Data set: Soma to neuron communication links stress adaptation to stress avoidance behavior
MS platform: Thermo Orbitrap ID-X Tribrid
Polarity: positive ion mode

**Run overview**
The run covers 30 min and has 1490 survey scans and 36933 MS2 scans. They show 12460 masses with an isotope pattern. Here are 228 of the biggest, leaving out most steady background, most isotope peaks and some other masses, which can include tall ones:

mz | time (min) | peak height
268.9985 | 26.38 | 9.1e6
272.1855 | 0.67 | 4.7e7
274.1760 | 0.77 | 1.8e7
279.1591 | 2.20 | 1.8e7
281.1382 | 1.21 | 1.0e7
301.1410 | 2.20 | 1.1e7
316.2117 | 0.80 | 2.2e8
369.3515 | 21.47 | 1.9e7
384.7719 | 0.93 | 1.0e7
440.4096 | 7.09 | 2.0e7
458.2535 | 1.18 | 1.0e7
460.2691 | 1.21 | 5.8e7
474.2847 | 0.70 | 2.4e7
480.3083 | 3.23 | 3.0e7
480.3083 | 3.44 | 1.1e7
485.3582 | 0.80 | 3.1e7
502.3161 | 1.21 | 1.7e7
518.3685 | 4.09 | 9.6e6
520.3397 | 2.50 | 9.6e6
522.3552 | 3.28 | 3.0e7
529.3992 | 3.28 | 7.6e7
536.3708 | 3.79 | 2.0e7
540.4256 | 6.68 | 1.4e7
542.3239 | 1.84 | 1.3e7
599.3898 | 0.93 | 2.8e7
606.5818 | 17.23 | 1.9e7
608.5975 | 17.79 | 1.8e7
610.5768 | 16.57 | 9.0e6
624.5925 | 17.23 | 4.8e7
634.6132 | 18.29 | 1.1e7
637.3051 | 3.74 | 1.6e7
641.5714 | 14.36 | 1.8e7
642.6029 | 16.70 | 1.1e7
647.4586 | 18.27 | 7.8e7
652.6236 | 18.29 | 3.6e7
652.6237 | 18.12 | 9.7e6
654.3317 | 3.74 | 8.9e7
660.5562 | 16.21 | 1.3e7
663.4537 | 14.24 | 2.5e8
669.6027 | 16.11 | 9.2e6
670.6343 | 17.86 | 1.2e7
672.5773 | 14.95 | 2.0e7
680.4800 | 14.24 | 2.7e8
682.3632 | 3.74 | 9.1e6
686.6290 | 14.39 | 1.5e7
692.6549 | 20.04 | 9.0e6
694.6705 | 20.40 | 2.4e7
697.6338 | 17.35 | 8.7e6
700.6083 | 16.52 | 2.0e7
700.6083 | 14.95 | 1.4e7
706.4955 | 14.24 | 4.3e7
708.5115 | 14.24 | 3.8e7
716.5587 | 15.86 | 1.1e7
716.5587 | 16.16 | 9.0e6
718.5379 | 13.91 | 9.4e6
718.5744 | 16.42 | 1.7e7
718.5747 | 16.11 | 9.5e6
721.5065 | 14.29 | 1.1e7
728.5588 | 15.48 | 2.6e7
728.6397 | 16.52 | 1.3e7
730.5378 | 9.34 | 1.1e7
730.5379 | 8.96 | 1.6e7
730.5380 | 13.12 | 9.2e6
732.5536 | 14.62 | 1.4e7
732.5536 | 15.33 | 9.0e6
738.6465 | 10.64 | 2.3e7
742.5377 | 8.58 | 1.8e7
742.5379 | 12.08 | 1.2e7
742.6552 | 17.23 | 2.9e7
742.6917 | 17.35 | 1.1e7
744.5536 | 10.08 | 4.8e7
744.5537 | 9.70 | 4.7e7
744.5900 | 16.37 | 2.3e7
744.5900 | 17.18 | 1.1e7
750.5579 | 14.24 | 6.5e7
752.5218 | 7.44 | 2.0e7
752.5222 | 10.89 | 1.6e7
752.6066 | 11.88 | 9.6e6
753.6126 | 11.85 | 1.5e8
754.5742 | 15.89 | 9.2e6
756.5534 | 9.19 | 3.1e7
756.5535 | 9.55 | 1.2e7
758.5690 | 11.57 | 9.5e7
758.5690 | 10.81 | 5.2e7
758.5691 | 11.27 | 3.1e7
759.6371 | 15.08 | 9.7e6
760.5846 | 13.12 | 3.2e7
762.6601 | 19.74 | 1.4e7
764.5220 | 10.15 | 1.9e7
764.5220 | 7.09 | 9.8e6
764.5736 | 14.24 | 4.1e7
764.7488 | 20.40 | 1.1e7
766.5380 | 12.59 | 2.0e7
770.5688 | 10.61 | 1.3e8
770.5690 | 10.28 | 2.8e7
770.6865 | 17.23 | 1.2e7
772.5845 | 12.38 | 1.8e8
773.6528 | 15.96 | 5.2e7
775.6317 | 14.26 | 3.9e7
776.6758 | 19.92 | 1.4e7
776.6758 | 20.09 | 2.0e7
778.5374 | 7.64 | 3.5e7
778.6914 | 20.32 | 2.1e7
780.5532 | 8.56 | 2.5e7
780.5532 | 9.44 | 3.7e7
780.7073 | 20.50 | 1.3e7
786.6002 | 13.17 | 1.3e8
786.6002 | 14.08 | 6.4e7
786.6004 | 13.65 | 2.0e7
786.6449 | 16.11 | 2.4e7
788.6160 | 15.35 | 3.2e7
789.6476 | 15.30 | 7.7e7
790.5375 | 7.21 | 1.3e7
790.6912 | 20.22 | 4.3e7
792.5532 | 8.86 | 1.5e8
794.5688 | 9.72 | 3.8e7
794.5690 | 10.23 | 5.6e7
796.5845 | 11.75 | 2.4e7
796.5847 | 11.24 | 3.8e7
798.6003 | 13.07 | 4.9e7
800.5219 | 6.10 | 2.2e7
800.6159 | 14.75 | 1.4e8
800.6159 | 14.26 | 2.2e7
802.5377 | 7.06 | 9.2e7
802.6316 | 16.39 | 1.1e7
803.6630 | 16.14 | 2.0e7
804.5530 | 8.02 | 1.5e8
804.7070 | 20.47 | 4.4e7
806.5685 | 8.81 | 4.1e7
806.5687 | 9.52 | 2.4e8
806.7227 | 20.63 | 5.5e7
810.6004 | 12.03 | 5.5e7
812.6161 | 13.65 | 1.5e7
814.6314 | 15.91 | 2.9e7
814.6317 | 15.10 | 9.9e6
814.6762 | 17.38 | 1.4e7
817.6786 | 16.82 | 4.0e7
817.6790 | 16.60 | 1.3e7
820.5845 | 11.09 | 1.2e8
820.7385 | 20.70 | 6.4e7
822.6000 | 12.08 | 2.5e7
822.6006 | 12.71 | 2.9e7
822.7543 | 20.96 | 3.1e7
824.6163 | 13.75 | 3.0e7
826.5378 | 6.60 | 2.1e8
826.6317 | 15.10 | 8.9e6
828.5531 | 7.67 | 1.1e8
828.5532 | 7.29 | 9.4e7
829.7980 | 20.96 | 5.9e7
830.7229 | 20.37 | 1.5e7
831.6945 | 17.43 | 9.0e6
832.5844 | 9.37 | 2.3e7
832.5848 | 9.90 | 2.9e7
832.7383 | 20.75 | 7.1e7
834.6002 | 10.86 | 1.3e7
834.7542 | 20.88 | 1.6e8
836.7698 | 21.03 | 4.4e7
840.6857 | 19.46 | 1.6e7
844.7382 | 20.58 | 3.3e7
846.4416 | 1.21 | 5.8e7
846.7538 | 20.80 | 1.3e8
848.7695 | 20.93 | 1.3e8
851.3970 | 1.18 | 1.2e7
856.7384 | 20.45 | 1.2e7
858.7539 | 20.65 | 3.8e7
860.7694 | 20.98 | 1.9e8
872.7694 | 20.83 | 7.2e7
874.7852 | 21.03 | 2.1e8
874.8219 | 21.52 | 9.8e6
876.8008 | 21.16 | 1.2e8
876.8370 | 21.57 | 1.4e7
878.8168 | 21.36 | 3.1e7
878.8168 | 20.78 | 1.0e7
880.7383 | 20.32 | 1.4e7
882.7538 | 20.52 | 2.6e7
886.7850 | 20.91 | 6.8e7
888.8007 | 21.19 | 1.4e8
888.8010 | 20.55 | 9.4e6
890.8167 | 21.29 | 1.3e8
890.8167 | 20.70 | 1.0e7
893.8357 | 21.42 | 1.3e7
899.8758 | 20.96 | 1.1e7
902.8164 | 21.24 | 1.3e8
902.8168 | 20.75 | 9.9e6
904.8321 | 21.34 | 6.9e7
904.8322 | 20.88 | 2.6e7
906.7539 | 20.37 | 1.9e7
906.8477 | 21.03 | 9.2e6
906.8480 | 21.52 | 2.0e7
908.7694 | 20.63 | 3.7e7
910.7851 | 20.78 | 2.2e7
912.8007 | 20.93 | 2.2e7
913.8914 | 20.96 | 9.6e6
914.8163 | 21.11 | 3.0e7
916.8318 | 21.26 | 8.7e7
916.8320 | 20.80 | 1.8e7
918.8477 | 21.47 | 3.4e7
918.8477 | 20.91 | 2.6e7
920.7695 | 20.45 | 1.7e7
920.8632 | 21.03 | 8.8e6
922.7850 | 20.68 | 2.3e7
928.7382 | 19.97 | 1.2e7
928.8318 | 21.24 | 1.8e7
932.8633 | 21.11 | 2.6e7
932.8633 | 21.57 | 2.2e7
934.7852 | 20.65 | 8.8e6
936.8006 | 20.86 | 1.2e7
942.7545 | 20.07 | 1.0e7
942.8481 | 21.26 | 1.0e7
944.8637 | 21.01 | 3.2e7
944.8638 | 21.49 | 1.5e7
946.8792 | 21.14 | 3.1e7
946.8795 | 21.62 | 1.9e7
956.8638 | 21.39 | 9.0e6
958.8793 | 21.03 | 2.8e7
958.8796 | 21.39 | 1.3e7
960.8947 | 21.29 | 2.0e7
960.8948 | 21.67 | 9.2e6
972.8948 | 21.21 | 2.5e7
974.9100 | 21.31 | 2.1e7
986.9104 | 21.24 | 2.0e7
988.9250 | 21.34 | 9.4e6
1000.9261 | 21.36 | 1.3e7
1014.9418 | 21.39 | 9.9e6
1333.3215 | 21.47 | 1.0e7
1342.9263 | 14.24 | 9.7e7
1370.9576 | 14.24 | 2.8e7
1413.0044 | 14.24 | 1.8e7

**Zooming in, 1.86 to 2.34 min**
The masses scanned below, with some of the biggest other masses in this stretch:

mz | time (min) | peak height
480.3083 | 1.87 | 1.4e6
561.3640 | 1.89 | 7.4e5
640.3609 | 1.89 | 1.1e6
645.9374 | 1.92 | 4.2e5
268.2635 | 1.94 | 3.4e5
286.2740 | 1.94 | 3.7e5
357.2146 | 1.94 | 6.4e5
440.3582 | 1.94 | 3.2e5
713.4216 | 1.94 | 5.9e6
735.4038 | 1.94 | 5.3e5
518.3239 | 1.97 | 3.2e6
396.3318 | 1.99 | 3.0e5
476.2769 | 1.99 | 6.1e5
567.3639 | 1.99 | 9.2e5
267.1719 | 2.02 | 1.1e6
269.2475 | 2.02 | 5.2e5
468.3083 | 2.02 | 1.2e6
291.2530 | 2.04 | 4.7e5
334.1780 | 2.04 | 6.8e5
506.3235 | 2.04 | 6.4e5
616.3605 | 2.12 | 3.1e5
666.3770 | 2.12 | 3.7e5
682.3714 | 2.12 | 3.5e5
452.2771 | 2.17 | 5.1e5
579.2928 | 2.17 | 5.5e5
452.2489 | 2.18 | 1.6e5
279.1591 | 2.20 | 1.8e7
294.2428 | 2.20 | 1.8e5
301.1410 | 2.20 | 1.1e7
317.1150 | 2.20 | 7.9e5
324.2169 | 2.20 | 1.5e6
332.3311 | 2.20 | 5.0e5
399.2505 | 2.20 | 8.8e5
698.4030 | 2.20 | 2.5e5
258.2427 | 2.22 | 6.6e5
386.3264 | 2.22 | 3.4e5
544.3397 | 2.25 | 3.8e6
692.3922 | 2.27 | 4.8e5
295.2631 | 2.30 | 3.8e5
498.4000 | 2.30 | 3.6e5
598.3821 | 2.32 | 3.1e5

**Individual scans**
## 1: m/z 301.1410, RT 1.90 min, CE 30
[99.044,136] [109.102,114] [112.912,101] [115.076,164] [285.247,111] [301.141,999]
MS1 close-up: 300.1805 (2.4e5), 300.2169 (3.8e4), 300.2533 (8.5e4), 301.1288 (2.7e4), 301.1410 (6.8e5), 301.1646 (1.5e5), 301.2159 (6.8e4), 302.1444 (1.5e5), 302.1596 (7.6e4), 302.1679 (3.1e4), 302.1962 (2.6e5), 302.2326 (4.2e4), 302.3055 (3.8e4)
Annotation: Ion formula probably C16H22NaO4+. This scan alone may not settle the call.
Peaks:
- 99.044 C5H7O2+
- 109.102 C8H13+ loss of C8H9NaO4
- 115.076 C6H11O2+ loss of C10H11NaO2
- 301.141 precursor

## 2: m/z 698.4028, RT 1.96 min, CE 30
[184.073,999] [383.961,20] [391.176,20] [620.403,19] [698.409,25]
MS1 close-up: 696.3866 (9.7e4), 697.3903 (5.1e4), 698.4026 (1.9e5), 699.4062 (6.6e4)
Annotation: A weak lead: PS 30:5, C36H60NO10P, [M+H]+.
Peaks:
- 184.073 C5H15NO4P+
- 698.409 precursor

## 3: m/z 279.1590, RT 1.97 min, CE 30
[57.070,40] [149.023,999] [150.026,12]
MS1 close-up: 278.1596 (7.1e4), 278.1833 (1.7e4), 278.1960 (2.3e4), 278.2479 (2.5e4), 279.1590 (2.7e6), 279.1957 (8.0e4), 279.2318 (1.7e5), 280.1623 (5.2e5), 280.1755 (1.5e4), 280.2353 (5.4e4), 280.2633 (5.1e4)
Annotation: Appears at about the same time as scan 1, and together they fit one molecule, C16H22O4, as [M+Na]+ there and [M+H]+ here. Tentatively Dibutyl phthalate, CCCCOC(=O)c1ccccc1C(=O)OCCCC or a related isomer (C16H22O4, [M+H]+). Likely class: Benzene and substituted derivatives.
Peaks:
- 149.023 C8H5O3+ loss of C8H18O

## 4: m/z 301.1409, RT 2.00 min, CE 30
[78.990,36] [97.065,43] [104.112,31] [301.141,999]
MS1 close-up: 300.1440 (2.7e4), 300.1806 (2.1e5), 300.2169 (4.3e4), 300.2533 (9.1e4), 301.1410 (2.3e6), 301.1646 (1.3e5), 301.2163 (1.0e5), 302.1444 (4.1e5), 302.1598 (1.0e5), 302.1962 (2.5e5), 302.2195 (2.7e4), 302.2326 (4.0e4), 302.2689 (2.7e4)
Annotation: Elutes with scan 3, and the two masses fit one molecule, C16H22O4, as [M+H]+ there and [M+Na]+ here. So this ion is probably C16H22NaO4+.

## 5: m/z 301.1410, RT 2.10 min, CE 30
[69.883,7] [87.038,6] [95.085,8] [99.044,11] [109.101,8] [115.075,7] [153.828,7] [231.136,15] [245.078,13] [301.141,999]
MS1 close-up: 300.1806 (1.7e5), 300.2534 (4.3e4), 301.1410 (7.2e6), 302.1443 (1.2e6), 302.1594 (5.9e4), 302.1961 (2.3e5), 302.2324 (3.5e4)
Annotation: Elutes with scan 3, and the two masses fit one molecule, C16H22O4, as [M+H]+ there and [M+Na]+ here. So this ion is probably C16H22NaO4+.
Peaks:
- 95.085 C7H11+
- 99.044 C5H7O2+
- 109.101 C8H13+ loss of C8H9NaO4
- 115.075 C6H11O2+ loss of C10H11NaO2
- 245.078 C12H14NaO4+ loss of C4H8
- 301.141 precursor
Ranked candidates for C16H22O4 [M+Na]+:
- Dibutyl phthalate, CCCCOC(=O)c1ccccc1C(=O)OCCCC 0.26
- something else 0.74

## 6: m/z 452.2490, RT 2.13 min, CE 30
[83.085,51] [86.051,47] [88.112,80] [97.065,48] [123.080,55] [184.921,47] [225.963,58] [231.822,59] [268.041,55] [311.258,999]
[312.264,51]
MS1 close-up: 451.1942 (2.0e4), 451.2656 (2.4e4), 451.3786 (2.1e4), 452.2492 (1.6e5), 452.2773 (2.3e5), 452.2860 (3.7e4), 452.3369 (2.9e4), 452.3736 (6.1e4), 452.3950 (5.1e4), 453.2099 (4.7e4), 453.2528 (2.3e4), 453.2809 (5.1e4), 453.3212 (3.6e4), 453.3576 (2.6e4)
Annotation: Ranked ion formulas (unconfirmed): C20H38NO10+ 0.74. Assuming C20H38NO10+: fragment formulas: 311.258 C19H35O3+, 123.080 C8H11O+, 97.065 C6H9O+, 83.085 C6H11+. The spectrum may be mixed.

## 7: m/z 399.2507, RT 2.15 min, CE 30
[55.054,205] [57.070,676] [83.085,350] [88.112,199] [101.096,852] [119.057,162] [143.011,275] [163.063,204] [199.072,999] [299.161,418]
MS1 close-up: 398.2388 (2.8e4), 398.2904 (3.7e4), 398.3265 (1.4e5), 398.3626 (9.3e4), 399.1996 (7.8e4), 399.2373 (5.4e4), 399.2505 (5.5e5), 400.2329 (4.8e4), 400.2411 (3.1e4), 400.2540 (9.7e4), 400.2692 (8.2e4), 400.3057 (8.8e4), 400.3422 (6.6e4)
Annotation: Best structure, with high confidence: Tri(butoxyethyl)phosphate, CCCCOCCOP(=O)(OCCOCCCC)OCCOCCCC (C18H39O7P, [M+H]+). Likely class: Organic phosphoric acids and derivatives.
Peaks:
- 55.054 C4H7+
- 57.070 C4H9+ (piece *CCCC)
- 83.085 C6H11+
- 101.096 C6H13O+ (piece *CCOCCCC)
- 143.011 C2H8O5P+
- 199.072 C6H16O5P+
- 299.161 C12H28O6P+ (piece *OP(=O)(OCCOCCCC)OCCOCCCC)
Ranked candidates for C18H39O7P [M+H]+:
- Tri(butoxyethyl)phosphate, CCCCOCCOP(=O)(OCCOCCCC)OCCOCCCC 0.95
- something else 0.05

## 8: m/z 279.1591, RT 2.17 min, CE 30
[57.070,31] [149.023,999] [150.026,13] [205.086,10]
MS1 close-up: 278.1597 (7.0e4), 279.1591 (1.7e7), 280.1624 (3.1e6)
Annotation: This mass peaks at the same time as that of scan 1, and together they fit one molecule, C16H22O4, as [M+Na]+ there and [M+H]+ here. So this ion is probably C16H23O4+.
Peaks:
- 149.023 C8H5O3+ loss of C8H18O
Ranked candidates for C16H22O4 [M+H]+:
- Dibutyl phthalate, CCCCOC(=O)c1ccccc1C(=O)OCCCC 0.32
- Butyl isobutyl phthalate, CCCCOC(=O)c1ccccc1C(=O)OCC(C)C 0.07
- Octyl hydrogen phthalate, CCCCCCCCOC(=O)c1ccccc1C(=O)O 0.06
- Diisobutyl phthalate, CC(C)COC(=O)c1ccccc1C(=O)OCC(C)C 0.04
- something else 0.51

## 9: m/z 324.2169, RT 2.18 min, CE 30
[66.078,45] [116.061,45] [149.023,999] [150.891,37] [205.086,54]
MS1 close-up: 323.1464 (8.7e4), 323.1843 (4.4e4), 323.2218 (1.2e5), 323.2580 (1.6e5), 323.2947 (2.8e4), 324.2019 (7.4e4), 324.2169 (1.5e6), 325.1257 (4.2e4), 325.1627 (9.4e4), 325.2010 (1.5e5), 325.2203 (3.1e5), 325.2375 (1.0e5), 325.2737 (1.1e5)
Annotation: Ion formula probably C18H30NO4+. Likely class: Benzene and substituted derivatives.
Peaks:
- 149.023 C8H5O3+

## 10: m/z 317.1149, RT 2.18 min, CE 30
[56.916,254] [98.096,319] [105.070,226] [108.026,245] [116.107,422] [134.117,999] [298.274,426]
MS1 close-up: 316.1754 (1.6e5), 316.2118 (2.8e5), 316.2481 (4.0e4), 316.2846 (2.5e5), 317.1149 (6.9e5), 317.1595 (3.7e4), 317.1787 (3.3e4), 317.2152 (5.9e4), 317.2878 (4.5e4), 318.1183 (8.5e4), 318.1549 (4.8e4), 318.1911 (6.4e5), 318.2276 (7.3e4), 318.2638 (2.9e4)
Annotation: This mass peaks at the same time as that of scan 3, and together they fit one molecule, C16H22O4, as [M+H]+ there and [M+K]+ here. So this ion is probably C16H22KO4+.

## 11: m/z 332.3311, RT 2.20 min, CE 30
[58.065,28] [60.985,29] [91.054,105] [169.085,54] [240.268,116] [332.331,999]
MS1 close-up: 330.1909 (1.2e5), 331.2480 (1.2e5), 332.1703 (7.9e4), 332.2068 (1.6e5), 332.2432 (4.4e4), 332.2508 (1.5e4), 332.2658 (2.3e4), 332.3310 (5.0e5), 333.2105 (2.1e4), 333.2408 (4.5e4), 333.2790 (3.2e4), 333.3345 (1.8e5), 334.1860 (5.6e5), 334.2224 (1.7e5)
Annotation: Tentatively Benzyl-dimethyl-tetradecylammonium, CCCCCCCCCCCCCC[N+](C)(C)Cc1ccccc1 or a related isomer (C23H42N, [M]+). Likely class: Benzene and substituted derivatives.
Peaks:
- 58.065 C3H8N+
- 91.054 C7H7+
- 240.268 C16H34N+ loss of C7H8
- 332.331 precursor
Ranked candidates for C23H42N [M]+:
- Benzyl-dimethyl-tetradecylammonium, CCCCCCCCCCCCCC[N+](C)(C)Cc1ccccc1 0.32
- something else 0.68

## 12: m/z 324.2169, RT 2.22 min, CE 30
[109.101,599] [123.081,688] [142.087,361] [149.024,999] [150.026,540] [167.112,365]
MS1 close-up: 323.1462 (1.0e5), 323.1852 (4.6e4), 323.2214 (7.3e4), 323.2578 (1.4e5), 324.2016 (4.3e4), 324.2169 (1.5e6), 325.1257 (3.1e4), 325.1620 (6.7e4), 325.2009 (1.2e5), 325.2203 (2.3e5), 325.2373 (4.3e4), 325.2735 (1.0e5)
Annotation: Ion formula probably C18H30NO4+.
Peaks:
- 109.101 C8H13+
- 123.081 C8H11O+
- 149.024 C8H5O3+

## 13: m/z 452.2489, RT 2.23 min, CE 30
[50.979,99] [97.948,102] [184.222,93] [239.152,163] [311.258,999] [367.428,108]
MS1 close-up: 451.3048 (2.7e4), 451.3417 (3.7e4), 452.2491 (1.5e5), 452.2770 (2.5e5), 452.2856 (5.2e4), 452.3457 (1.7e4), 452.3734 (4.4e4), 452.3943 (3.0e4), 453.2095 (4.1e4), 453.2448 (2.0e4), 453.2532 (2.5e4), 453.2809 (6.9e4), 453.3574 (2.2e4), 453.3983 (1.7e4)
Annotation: Ranked ion formulas (unconfirmed): C20H38NO10+ 0.11. The spectrum may be mixed.

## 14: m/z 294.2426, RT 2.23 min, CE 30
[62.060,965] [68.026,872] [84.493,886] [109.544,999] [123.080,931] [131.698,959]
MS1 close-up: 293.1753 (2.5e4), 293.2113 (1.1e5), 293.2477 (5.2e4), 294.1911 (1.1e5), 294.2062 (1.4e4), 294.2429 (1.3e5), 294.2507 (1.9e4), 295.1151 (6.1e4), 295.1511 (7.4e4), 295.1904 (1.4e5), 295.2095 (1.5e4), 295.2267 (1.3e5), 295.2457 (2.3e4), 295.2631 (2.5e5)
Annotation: Ion formula C18H32NO2+; adduct and structure open. Much of the strong signal is not assigned to this ion. The spectrum may be mixed.

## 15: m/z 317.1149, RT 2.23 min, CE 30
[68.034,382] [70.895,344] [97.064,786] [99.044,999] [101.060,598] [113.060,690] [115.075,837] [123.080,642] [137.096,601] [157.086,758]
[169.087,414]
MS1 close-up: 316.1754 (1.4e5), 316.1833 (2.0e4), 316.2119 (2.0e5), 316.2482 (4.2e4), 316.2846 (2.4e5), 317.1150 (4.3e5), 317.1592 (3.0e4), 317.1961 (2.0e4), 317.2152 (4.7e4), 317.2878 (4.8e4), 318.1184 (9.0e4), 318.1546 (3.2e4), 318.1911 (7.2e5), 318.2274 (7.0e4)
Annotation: This mass peaks at the same time as that of scan 3, and together they fit one molecule, C16H22O4, as [M+H]+ there and [M+K]+ here. The ion is then C16H22KO4+.
Peaks:
- 97.064 C6H9O+
- 99.044 C5H7O2+
- 101.060 C5H9O2+
- 113.060 C6H9O2+
- 115.075 C6H11O2+
- 123.080 C8H11O+ loss of C8H11KO3
- 137.096 C9H13O+ loss of C7H9KO3
- 157.086 C8H13O3+ loss of C8H9KO

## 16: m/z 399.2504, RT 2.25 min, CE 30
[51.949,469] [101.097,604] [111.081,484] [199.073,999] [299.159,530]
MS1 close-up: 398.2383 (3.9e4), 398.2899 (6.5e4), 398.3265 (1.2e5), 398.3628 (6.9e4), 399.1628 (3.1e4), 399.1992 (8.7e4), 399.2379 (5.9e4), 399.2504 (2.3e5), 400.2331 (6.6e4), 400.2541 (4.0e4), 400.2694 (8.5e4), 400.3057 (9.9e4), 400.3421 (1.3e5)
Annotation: Tentatively Tri(butoxyethyl)phosphate, CCCCOCCOP(=O)(OCCOCCCC)OCCOCCCC or a related isomer (C18H39O7P, [M+H]+). Likely class: Organic phosphoric acids and derivatives. The spectrum may be mixed.
Peaks:
- 101.097 C6H13O+
- 111.081 C7H11O+
- 199.073 C6H16O5P+
Ranked candidates for C18H39O7P [M+H]+:
- Tri(butoxyethyl)phosphate, CCCCOCCOP(=O)(OCCOCCCC)OCCOCCCC 0.40
- tris[1-(2-methylpropoxy)ethyl] phosphate, CC(C)COC(C)OP(=O)(OC(C)OCC(C)C)OC(C)OCC(C)C 0.09
- something else 0.51

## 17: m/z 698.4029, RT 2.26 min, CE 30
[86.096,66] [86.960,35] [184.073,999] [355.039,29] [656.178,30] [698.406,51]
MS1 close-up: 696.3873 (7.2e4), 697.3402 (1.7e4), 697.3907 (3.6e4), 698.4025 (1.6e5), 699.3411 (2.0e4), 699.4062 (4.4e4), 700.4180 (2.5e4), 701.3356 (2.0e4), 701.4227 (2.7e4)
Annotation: Ranked ion formulas (unconfirmed): C36H61NO10P+ 0.59. Assuming C36H61NO10P+: fragments: 184.073 C5H15NO4P+, 86.096 C5H12N+.

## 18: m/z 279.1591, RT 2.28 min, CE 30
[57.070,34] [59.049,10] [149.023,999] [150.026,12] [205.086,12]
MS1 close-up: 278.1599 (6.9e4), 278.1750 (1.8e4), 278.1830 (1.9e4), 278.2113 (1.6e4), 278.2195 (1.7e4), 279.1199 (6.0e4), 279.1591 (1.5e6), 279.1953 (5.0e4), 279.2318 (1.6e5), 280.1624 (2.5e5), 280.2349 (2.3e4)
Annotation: This mass peaks at the same time as that of scan 1, and the two masses fit one molecule, C16H22O4, as [M+Na]+ there and [M+H]+ here. Tentatively Dibutyl phthalate, CCCCOC(=O)c1ccccc1C(=O)OCCCC or a related isomer (C16H22O4, [M+H]+). Likely class: Benzene and substituted derivatives.
Peaks:
- 149.023 C8H5O3+ loss of C8H18O
Ranked candidates for C16H22O4 [M+H]+:
- Dibutyl phthalate, CCCCOC(=O)c1ccccc1C(=O)OCCCC 0.32
- Butyl isobutyl phthalate, CCCCOC(=O)c1ccccc1C(=O)OCC(C)C 0.06
- Octyl hydrogen phthalate, CCCCCCCCOC(=O)c1ccccc1C(=O)O 0.05
- something else 0.57

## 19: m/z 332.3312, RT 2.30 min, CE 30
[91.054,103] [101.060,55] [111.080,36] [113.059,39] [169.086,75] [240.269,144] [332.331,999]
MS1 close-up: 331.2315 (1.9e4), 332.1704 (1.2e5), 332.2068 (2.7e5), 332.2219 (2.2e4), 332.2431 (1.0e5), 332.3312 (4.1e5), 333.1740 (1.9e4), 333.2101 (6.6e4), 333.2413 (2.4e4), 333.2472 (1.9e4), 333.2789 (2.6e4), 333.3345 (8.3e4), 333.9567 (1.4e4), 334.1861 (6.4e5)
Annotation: Likely Benzyl-dimethyl-tetradecylammonium, CCCCCCCCCCCCCC[N+](C)(C)Cc1ccccc1 or a close isomer (C23H42N, [M]+). Likely class: Benzene and substituted derivatives. The spectrum may be mixed.
Peaks:
- 91.054 C7H7+
- 240.269 C16H34N+ loss of C7H8
- 332.331 precursor

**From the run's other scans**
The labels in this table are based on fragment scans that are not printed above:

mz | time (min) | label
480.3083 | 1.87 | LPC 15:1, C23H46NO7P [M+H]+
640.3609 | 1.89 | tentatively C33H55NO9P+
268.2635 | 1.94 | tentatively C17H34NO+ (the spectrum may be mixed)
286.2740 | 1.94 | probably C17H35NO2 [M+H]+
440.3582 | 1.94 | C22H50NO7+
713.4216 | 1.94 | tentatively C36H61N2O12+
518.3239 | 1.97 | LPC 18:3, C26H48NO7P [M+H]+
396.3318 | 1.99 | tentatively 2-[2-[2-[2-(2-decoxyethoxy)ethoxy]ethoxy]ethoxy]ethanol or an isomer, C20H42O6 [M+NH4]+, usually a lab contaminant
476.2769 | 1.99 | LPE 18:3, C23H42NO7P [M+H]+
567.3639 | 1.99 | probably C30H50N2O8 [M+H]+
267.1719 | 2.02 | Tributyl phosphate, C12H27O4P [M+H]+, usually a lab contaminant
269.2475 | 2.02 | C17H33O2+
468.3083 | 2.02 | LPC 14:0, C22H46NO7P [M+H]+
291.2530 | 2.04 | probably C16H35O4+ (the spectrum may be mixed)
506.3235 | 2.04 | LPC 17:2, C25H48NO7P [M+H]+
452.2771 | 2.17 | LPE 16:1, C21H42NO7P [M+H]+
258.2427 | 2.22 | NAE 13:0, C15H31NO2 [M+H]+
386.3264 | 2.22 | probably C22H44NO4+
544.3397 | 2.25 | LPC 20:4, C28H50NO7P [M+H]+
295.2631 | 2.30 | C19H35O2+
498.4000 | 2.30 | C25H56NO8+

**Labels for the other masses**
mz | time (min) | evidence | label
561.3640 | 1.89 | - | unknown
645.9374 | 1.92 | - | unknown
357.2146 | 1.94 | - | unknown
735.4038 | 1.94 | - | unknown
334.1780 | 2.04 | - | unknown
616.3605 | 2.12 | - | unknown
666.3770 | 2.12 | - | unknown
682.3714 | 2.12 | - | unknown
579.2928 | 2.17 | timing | probably [2M+Na]+ of the molecule that gives 279.1591 (tentatively Dibutyl phthalate or an isomer), usually a lab contaminant
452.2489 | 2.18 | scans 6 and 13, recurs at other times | unknown (perhaps background, or a peak's tail)
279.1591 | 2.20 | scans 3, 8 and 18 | tentatively Dibutyl phthalate or an isomer, C16H22O4 [M+H]+, usually a lab contaminant
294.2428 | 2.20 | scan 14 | probably C18H32NO2+ (the spectrum may be mixed)
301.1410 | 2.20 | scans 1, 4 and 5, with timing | probably [M+Na]+ of the molecule that gives 279.1591 (tentatively Dibutyl phthalate or an isomer), usually a lab contaminant
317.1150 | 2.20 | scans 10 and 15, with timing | probably [M+K]+ of the molecule that gives 279.1591 (tentatively Dibutyl phthalate or an isomer), usually a lab contaminant
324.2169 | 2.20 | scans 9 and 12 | tentatively C18H30NO4+
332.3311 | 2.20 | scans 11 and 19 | likely Benzyl-dimethyl-tetradecylammonium or an isomer, C23H42N [M]+ (the spectrum may be mixed), usually a lab contaminant
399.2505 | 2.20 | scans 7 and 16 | Tri(butoxyethyl)phosphate, C18H39O7P [M+H]+, usually a lab contaminant
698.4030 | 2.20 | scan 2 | tentatively PS 30:5, C36H60NO10P [M+H]+
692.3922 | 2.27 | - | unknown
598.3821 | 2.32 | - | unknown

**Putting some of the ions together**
- At 2.20 min, 4 masses probably come from one molecule, tentatively Dibutyl phthalate or an isomer (C16H22O4), usually a lab contaminant: 279.1591 [M+H]+, 301.1410 [M+Na]+, 317.1150 [M+K]+ and 579.2928 [2M+Na]+.